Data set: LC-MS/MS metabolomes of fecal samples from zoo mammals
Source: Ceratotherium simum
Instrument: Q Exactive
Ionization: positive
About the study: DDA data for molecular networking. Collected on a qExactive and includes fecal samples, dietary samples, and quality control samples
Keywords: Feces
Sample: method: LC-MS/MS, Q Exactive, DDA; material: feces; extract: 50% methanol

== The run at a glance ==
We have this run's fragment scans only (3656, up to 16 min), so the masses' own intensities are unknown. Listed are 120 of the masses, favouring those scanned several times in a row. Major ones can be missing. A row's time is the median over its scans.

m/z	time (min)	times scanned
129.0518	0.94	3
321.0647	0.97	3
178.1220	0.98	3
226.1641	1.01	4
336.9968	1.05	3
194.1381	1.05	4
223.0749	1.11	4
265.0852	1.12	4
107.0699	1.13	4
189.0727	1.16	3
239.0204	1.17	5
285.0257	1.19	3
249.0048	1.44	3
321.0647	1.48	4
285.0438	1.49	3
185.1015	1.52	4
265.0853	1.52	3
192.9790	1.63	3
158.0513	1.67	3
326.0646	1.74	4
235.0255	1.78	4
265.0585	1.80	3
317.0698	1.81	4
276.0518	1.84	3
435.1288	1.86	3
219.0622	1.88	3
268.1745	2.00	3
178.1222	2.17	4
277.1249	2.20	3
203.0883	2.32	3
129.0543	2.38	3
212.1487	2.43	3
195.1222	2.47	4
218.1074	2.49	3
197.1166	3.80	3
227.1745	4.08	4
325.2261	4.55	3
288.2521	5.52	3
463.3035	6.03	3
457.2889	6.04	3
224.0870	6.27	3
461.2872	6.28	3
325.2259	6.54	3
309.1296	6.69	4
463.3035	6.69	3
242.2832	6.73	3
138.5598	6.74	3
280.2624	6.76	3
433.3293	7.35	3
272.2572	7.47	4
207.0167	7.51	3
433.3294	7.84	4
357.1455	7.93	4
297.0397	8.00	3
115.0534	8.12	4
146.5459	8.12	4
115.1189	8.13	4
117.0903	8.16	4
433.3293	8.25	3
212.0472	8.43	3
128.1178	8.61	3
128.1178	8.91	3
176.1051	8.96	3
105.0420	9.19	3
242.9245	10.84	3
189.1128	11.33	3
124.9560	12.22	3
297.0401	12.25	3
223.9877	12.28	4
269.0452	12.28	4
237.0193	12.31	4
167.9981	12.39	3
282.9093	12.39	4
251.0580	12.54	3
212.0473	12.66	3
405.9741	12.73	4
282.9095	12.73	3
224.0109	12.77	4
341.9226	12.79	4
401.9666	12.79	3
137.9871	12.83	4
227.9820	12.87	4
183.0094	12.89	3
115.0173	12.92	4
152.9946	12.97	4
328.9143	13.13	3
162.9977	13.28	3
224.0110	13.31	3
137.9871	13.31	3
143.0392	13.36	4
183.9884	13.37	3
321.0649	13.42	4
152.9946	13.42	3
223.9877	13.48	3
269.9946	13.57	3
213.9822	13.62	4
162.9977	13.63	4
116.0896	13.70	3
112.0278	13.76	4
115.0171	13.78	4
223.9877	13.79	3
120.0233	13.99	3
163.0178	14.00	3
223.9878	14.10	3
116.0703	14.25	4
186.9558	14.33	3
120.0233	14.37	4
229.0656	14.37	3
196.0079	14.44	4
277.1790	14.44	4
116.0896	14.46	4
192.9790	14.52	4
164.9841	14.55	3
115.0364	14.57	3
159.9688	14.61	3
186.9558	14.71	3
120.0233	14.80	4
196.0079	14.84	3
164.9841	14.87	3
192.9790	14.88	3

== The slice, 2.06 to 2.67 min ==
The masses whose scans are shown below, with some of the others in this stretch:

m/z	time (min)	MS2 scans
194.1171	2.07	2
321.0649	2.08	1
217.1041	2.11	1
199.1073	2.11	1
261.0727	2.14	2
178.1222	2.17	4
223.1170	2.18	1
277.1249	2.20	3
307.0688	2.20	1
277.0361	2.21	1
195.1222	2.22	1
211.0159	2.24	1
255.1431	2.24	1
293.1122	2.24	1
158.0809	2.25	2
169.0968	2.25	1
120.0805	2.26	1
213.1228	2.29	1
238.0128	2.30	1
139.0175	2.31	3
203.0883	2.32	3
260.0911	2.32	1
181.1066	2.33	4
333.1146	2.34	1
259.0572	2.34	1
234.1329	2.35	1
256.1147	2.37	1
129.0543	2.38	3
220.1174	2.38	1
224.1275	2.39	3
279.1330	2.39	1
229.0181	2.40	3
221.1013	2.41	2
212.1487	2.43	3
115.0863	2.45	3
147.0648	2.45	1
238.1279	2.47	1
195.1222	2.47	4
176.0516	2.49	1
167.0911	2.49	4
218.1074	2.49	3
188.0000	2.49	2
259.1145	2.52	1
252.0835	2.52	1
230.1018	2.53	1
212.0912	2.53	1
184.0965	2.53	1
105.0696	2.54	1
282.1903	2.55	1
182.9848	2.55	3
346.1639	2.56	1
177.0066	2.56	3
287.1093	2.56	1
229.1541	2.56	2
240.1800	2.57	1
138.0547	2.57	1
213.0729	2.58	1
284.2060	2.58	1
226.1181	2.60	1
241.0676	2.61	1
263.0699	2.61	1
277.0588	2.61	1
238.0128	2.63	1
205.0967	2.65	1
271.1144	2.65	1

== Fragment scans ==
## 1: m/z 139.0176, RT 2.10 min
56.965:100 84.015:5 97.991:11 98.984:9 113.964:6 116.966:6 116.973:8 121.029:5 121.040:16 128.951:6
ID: Probably not a sample metabolite as such: calcium adduct ion, CaC4H7N2O+. Estimated probability 0.92.

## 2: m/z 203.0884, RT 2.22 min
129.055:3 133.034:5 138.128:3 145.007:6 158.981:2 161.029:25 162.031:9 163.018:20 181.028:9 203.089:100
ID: Tentative composition C7H16NaO5+. This ion alone may not settle the call.

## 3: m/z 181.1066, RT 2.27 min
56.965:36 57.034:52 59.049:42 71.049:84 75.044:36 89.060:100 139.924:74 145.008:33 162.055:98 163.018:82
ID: Tentative composition C7H17O5+. A better scan would help confirm this. Much of the strong signal is not assigned to this ion.

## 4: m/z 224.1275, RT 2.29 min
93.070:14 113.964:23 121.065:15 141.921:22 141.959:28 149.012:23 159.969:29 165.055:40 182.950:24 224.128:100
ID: Ion formula C12H18NO3+; adduct and structure open. A better scan would help confirm this. Much of the strong signal is not assigned to this ion.

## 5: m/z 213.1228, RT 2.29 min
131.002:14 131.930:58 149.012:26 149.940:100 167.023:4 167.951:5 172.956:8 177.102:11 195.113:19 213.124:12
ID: Tentative composition C10H17N2O3+. This ion alone may not settle the call. Much of the strong signal is not assigned to this ion.

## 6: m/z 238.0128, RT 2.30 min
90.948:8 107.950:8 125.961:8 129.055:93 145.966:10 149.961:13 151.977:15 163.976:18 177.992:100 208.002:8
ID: Reads as inorganic or metal-containing ion. Estimated probability 0.80.

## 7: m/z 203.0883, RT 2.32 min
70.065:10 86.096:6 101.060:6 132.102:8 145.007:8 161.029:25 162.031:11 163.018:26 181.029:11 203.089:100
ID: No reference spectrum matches. Formula: undetermined. By mass alone: 70.065 C4H8N+.

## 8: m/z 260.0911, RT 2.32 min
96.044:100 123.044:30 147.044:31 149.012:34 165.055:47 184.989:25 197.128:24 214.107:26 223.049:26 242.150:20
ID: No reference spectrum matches. Formula: undetermined. By mass alone: 123.044 C7H7O2+, 96.044 C5H6NO+.

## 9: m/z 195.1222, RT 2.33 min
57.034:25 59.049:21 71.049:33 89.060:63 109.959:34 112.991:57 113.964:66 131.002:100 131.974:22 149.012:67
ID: Tentative composition C8H19O5+. Much of the strong signal is not assigned to this ion.

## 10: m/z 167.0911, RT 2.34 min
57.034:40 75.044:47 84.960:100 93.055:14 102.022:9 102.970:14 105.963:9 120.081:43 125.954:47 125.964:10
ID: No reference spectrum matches. Formula: undetermined. By mass alone: 93.055 C3H9O3+, 75.044 C3H7O2+.

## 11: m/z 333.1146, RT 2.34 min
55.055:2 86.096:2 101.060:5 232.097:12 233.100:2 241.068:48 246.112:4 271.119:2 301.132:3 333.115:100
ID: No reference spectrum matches. Candidate ion formulas, none certain: C18H21O4S+ 0.38; C12H22NaO9+ 0.17. By mass alone: 101.060 C5H9O2+.

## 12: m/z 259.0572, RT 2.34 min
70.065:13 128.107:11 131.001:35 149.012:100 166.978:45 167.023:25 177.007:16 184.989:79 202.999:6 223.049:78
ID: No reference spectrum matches. Formula: undetermined. By mass alone: 70.065 C4H8N+.

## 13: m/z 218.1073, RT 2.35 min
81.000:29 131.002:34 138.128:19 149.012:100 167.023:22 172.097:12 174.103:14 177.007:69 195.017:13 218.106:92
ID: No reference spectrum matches. Formula: undetermined. By mass alone: 138.128 C9H16N+.

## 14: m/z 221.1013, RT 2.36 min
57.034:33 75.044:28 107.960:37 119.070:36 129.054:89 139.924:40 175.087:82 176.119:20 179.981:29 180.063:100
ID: C9H17O6+; most likely C9H16O6 as [M+H]+. No structure assigned. Estimated probability 0.81.
Peaks: 57.034 C3H5O+ | 75.044 C3H7O2+ | 119.070 C5H11O3+ | 129.054 C6H9O3+

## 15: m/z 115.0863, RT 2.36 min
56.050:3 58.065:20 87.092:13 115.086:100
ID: [M+H]+ of C5H10N2O; best candidate, uncertain: 1,3-Dimethyl-2-imidazolidinone, CN1CCN(C)C1=O. Estimated probability 0.68.
Peaks: 56.050 C3H6N+ | 58.065 C3H8N+ | 87.092 C4H11N2+ | 115.086 C5H11N2O+ (precursor)
Structure candidates for C5H10N2O [M+H]+, most likely first: 1,3-Dimethyl-2-imidazolidinone, CN1CCN(C)C1=O 0.68 | 1-methylpiperazin-2-one, CN1CCNCC1=O 0.07 | none of these 0.25

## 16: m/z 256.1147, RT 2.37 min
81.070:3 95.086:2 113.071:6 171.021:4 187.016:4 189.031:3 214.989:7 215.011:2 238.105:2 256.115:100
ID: Ion formula C10H19NNaO5+; adduct and structure open. This ion alone may not settle the call.

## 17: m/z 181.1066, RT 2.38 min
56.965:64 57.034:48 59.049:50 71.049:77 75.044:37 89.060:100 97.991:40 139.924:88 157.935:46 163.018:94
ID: C7H17O5+; most likely C7H16O5 as [M+H]+. No structure assigned. Much of the strong signal is not assigned to this ion.

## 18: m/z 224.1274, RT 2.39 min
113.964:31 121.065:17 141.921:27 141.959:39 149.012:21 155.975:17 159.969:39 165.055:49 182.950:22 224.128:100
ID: Tentative composition C12H18NO3+. A better scan would help confirm this. Much of the strong signal is not assigned to this ion.

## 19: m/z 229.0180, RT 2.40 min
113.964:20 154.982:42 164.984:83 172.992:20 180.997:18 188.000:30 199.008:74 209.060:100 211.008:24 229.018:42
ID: Probably not a sample metabolite as such: iron adduct ion, FeC5H17O4S+. A better scan would help confirm this. Estimated probability 0.87.

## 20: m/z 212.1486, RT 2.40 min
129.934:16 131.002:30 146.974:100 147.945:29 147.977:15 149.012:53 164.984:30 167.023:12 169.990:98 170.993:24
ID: Ion formula C8H22NO5+; adduct and structure open. This ion alone may not settle the call. Much of the strong signal is not assigned to this ion.

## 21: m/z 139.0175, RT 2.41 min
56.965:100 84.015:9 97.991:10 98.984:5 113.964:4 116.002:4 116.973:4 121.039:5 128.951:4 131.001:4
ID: Probably not a sample metabolite as such: calcium adduct ion, CaC4H7N2O+. Estimated probability 0.92.

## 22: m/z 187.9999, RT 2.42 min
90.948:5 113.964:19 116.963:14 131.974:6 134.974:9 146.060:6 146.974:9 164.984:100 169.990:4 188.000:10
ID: Reads as inorganic or metal-containing ion. Estimated probability 0.80.

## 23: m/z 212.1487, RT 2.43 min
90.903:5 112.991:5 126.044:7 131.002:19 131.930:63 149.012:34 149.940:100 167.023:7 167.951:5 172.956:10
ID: Ion formula C8H22NO5+; adduct and structure open. This ion alone may not settle the call. Much of the strong signal is not assigned to this ion.

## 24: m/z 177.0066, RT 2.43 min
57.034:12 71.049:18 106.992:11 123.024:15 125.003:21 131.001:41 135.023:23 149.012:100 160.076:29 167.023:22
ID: Probably not a sample metabolite as such: calcium adduct ion, CaC5H8NO2Na+. Estimated probability 0.93.

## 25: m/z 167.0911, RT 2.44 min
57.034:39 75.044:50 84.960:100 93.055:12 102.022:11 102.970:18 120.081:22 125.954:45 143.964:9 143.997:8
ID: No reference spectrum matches. Formula: undetermined. By mass alone: 93.055 C3H9O3+, 75.044 C3H7O2+.

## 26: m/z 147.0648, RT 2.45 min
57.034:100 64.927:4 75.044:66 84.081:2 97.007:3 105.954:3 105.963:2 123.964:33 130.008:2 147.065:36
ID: C6H11O4+; most likely C6H10O4 as [M+H]+. No structure assigned. Estimated probability 0.73.
Peaks: 57.034 C3H5O+ | 75.044 C3H7O2+ | 147.065 C6H11O4+ (precursor)
Structure candidates for C6H10O4 [M+H]+, most likely first: 2-oxopropyl 2-hydroxypropanoate, CC(=O)COC(=O)C(C)O 0.05 | propanoyl propaneperoxoate, CCC(=O)OOC(=O)CC 0.04 | 3-oxopropyl 3-hydroxypropanoate, O=CCCOC(=O)CCO 0.04 | 3-oxopropyl 2-hydroxypropanoate, CC(O)C(=O)OCCC=O 0.03 | none of these 0.84

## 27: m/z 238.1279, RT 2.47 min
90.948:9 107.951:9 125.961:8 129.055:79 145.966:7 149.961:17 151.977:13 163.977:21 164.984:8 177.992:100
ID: Appears at about the same time as scan 14, and together they fit one molecule, C9H16O6, as [M+H]+ there and [M+NH4]+ here. The ion is then C9H20NO6+.

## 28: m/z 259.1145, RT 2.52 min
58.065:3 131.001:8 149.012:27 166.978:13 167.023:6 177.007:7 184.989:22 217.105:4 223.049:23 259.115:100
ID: Tentative composition C10H20NaO6+. This ion alone may not settle the call.

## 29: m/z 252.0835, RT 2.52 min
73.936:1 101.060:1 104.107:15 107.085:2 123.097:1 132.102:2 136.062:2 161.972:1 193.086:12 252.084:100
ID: Ion formula C10H15NNaO5+; adduct and structure open. This ion alone may not settle the call.

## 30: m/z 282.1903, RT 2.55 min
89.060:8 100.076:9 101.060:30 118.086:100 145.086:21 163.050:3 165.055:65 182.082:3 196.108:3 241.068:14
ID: Ion formula C12H28NO6+; adduct and structure open. A better scan would help confirm this. Estimated probability 0.93.
Peaks: 89.060 C4H9O2+ | 101.060 C5H9O2+ | 145.086 C7H13O3+

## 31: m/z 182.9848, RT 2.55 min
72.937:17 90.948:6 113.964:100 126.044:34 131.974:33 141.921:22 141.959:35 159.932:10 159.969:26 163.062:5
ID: Reads as inorganic or metal-containing ion. Estimated probability 0.80.

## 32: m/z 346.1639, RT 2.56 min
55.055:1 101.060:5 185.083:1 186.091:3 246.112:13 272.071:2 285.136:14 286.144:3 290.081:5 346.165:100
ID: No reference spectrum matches. Formula: undetermined. Neutral losses: C2H4O2 to 286.144. By mass alone: 101.060 C5H9O2+, 55.055 C4H7+.

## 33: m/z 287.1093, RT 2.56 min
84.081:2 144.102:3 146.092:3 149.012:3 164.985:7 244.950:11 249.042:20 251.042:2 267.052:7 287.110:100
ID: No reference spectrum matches. Formula: undetermined. Neutral losses: C2H8NO4P to 146.092. By mass alone: 146.092 C5H12N3O2+, 84.081 C5H10N+.

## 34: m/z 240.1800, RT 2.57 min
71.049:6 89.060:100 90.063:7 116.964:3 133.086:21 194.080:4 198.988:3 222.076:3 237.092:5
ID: Tentative composition C10H26NO5+. Estimated probability 0.66.
Peaks: 71.049 C4H7O+ | 89.060 C4H9O2+
Structure candidates for C10H22O5 [M+NH4]+, most likely first: 3,6,9,12-Tetraoxatetradecan-1-ol, CCOCCOCCOCCOCCO 0.48 | none of these 0.52

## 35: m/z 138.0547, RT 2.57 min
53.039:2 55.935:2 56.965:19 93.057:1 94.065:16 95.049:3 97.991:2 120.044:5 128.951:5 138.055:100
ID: Ion formula C7H8NO2+; adduct and structure open.

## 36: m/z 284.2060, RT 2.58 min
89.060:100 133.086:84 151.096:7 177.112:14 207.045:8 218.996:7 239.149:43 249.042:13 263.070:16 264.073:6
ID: C12H30NO6+; most likely C12H26O6 as [M+NH4]+. No structure assigned. Estimated probability 0.86. Class: Organooxygen compounds. A better scan would help confirm this.
Peaks: 89.060 C4H9O2+ | 133.086 C6H13O3+ | 151.096 C6H15O4+ | 239.149 C10H23O6+
Structure candidates for C12H26O6 [M+NH4]+, most likely first: 3,6,9,12,15-Pentaoxaheptadecan-1-ol, CCOCCOCCOCCOCCOCCO 0.33 | none of these 0.67

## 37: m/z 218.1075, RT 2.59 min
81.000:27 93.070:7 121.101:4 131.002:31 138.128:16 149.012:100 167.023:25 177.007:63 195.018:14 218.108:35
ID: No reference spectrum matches. Formula: undetermined. By mass alone: 138.128 C9H16N+, 93.070 C7H9+.

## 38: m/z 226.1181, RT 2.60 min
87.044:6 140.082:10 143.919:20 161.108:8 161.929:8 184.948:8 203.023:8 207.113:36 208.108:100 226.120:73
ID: Tentative composition C10H16N3O3+. Estimated probability 0.59.
Peaks: 87.044 C4H7O2+ | 140.082 C6H10N3O+ | 208.108 C10H14N3O2+ | 226.120 C10H16N3O3+ (precursor)

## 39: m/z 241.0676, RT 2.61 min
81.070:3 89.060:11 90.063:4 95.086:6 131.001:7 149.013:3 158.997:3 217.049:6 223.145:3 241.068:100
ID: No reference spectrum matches. Formula: undetermined. By mass alone: 89.060 C4H9O2+, 81.070 C6H9+.

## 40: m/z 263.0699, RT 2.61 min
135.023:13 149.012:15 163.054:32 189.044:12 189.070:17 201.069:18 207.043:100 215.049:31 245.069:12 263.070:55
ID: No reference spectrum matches. Candidate ion formulas, none certain: C17H11O3+ 0.14. Neutral losses: C2H2O3 to 189.070. By mass alone: 163.054 C13H7+.

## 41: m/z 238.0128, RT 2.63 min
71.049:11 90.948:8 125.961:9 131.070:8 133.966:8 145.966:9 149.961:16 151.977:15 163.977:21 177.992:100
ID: Reads as inorganic or metal-containing ion. Estimated probability 0.80.

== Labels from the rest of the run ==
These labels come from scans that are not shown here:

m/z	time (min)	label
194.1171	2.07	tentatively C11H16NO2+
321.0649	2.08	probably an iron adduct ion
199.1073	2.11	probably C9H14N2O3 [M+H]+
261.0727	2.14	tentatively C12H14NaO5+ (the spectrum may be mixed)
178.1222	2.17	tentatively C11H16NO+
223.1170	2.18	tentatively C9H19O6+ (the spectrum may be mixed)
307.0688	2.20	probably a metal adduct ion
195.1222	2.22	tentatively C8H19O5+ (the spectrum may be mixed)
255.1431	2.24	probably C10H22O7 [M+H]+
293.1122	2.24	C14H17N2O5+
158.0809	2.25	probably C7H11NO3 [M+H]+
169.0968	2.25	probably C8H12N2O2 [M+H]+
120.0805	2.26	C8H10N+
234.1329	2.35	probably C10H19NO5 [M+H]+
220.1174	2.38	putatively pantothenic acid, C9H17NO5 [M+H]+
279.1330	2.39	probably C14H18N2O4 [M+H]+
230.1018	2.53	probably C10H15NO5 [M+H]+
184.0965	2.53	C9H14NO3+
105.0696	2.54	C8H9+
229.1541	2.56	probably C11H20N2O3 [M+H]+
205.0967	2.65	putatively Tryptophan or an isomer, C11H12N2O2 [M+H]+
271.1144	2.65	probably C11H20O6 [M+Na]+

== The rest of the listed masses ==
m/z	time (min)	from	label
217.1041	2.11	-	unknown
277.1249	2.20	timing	probably [M+Na]+ of the molecule that gives 255.1431 (C10H22O7)
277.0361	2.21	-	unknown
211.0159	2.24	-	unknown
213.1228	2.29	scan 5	tentatively C10H17N2O3+ (the spectrum may be mixed)
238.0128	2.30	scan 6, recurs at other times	probably an inorganic or metal-containing ion (perhaps background, or a peak's tail)
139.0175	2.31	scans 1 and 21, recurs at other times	probably a calcium adduct ion (perhaps background, or a peak's tail)
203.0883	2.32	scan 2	tentatively C7H16NaO5+
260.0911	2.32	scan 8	unknown
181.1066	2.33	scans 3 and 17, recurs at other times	probably C7H16O5 [M+H]+ (the spectrum may be mixed) (perhaps background, or a peak's tail)
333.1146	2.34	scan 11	unknown
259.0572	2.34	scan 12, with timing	probably [M+K]+ of the molecule that gives 221.1013 (C9H16O6)
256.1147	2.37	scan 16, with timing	probably [M+Na]+ of the molecule that gives 234.1329 (C10H19NO5)
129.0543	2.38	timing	probably [M+H-H2O]+ of the molecule that gives 147.0648 (C6H10O4)
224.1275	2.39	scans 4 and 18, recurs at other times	probably C12H18NO3+ (the spectrum may be mixed) (perhaps background, or a peak's tail)
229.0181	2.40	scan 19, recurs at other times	probably an iron adduct ion (perhaps background, or a peak's tail)
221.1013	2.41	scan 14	probably C9H16O6 [M+H]+
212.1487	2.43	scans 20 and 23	probably C8H22NO5+ (the spectrum may be mixed)
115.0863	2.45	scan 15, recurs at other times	tentatively 1,3-Dimethyl-2-imidazolidinone, C5H10N2O [M+H]+ (perhaps background, or a peak's tail)
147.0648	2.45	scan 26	probably C6H10O4 [M+H]+
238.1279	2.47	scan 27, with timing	probably [M+NH4]+ of the molecule that gives 221.1013 (C9H16O6)
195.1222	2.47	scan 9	tentatively C8H19O5+ (the spectrum may be mixed)
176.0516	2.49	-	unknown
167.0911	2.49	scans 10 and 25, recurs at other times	unknown (perhaps background, or a peak's tail)
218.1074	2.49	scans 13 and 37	unknown
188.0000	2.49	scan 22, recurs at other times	probably an inorganic or metal-containing ion (perhaps background, or a peak's tail)
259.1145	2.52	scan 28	tentatively C10H20NaO6+
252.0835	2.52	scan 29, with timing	probably [M+Na]+ of the molecule that gives 230.1018 (C10H15NO5)
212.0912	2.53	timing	probably [M+H-H2O]+ of the molecule that gives 230.1018 (C10H15NO5)
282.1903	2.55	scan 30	probably C12H28NO6+
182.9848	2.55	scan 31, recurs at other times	probably an inorganic or metal-containing ion (perhaps background, or a peak's tail)
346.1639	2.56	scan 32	unknown
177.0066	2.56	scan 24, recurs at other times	probably a calcium adduct ion (perhaps background, or a peak's tail)
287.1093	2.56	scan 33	unknown
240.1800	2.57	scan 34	tentatively C10H26NO5+
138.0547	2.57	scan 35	probably C7H8NO2+
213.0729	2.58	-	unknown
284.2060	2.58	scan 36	probably C12H26O6 [M+NH4]+
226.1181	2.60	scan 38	tentatively C10H16N3O3+
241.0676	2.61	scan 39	unknown
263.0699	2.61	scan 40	unknown
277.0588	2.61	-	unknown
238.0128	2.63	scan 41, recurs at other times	probably an inorganic or metal-containing ion (perhaps background, or a peak's tail)

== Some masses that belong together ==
- At 2.24 min, 2 masses probably come from one molecule, C10H22O7: 255.1431 [M+H]+ and 277.1249 [M+Na]+.
- At 2.35 min, 2 masses probably come from one molecule, C10H19NO5: 234.1329 [M+H]+ and 256.1147 [M+Na]+.
- At 2.41 min, 3 masses probably come from one molecule, C9H16O6: 221.1013 [M+H]+, 238.1279 [M+NH4]+ and 259.0572 [M+K]+.
- At 2.45 min, 2 masses probably come from one molecule, C6H10O4: 147.0648 [M+H]+ and 129.0543 [M+H-H2O]+.
- At 2.53 min, 3 masses probably come from one molecule, C10H15NO5: 230.1018 [M+H]+, 252.0835 [M+Na]+ and 212.0912 [M+H-H2O]+.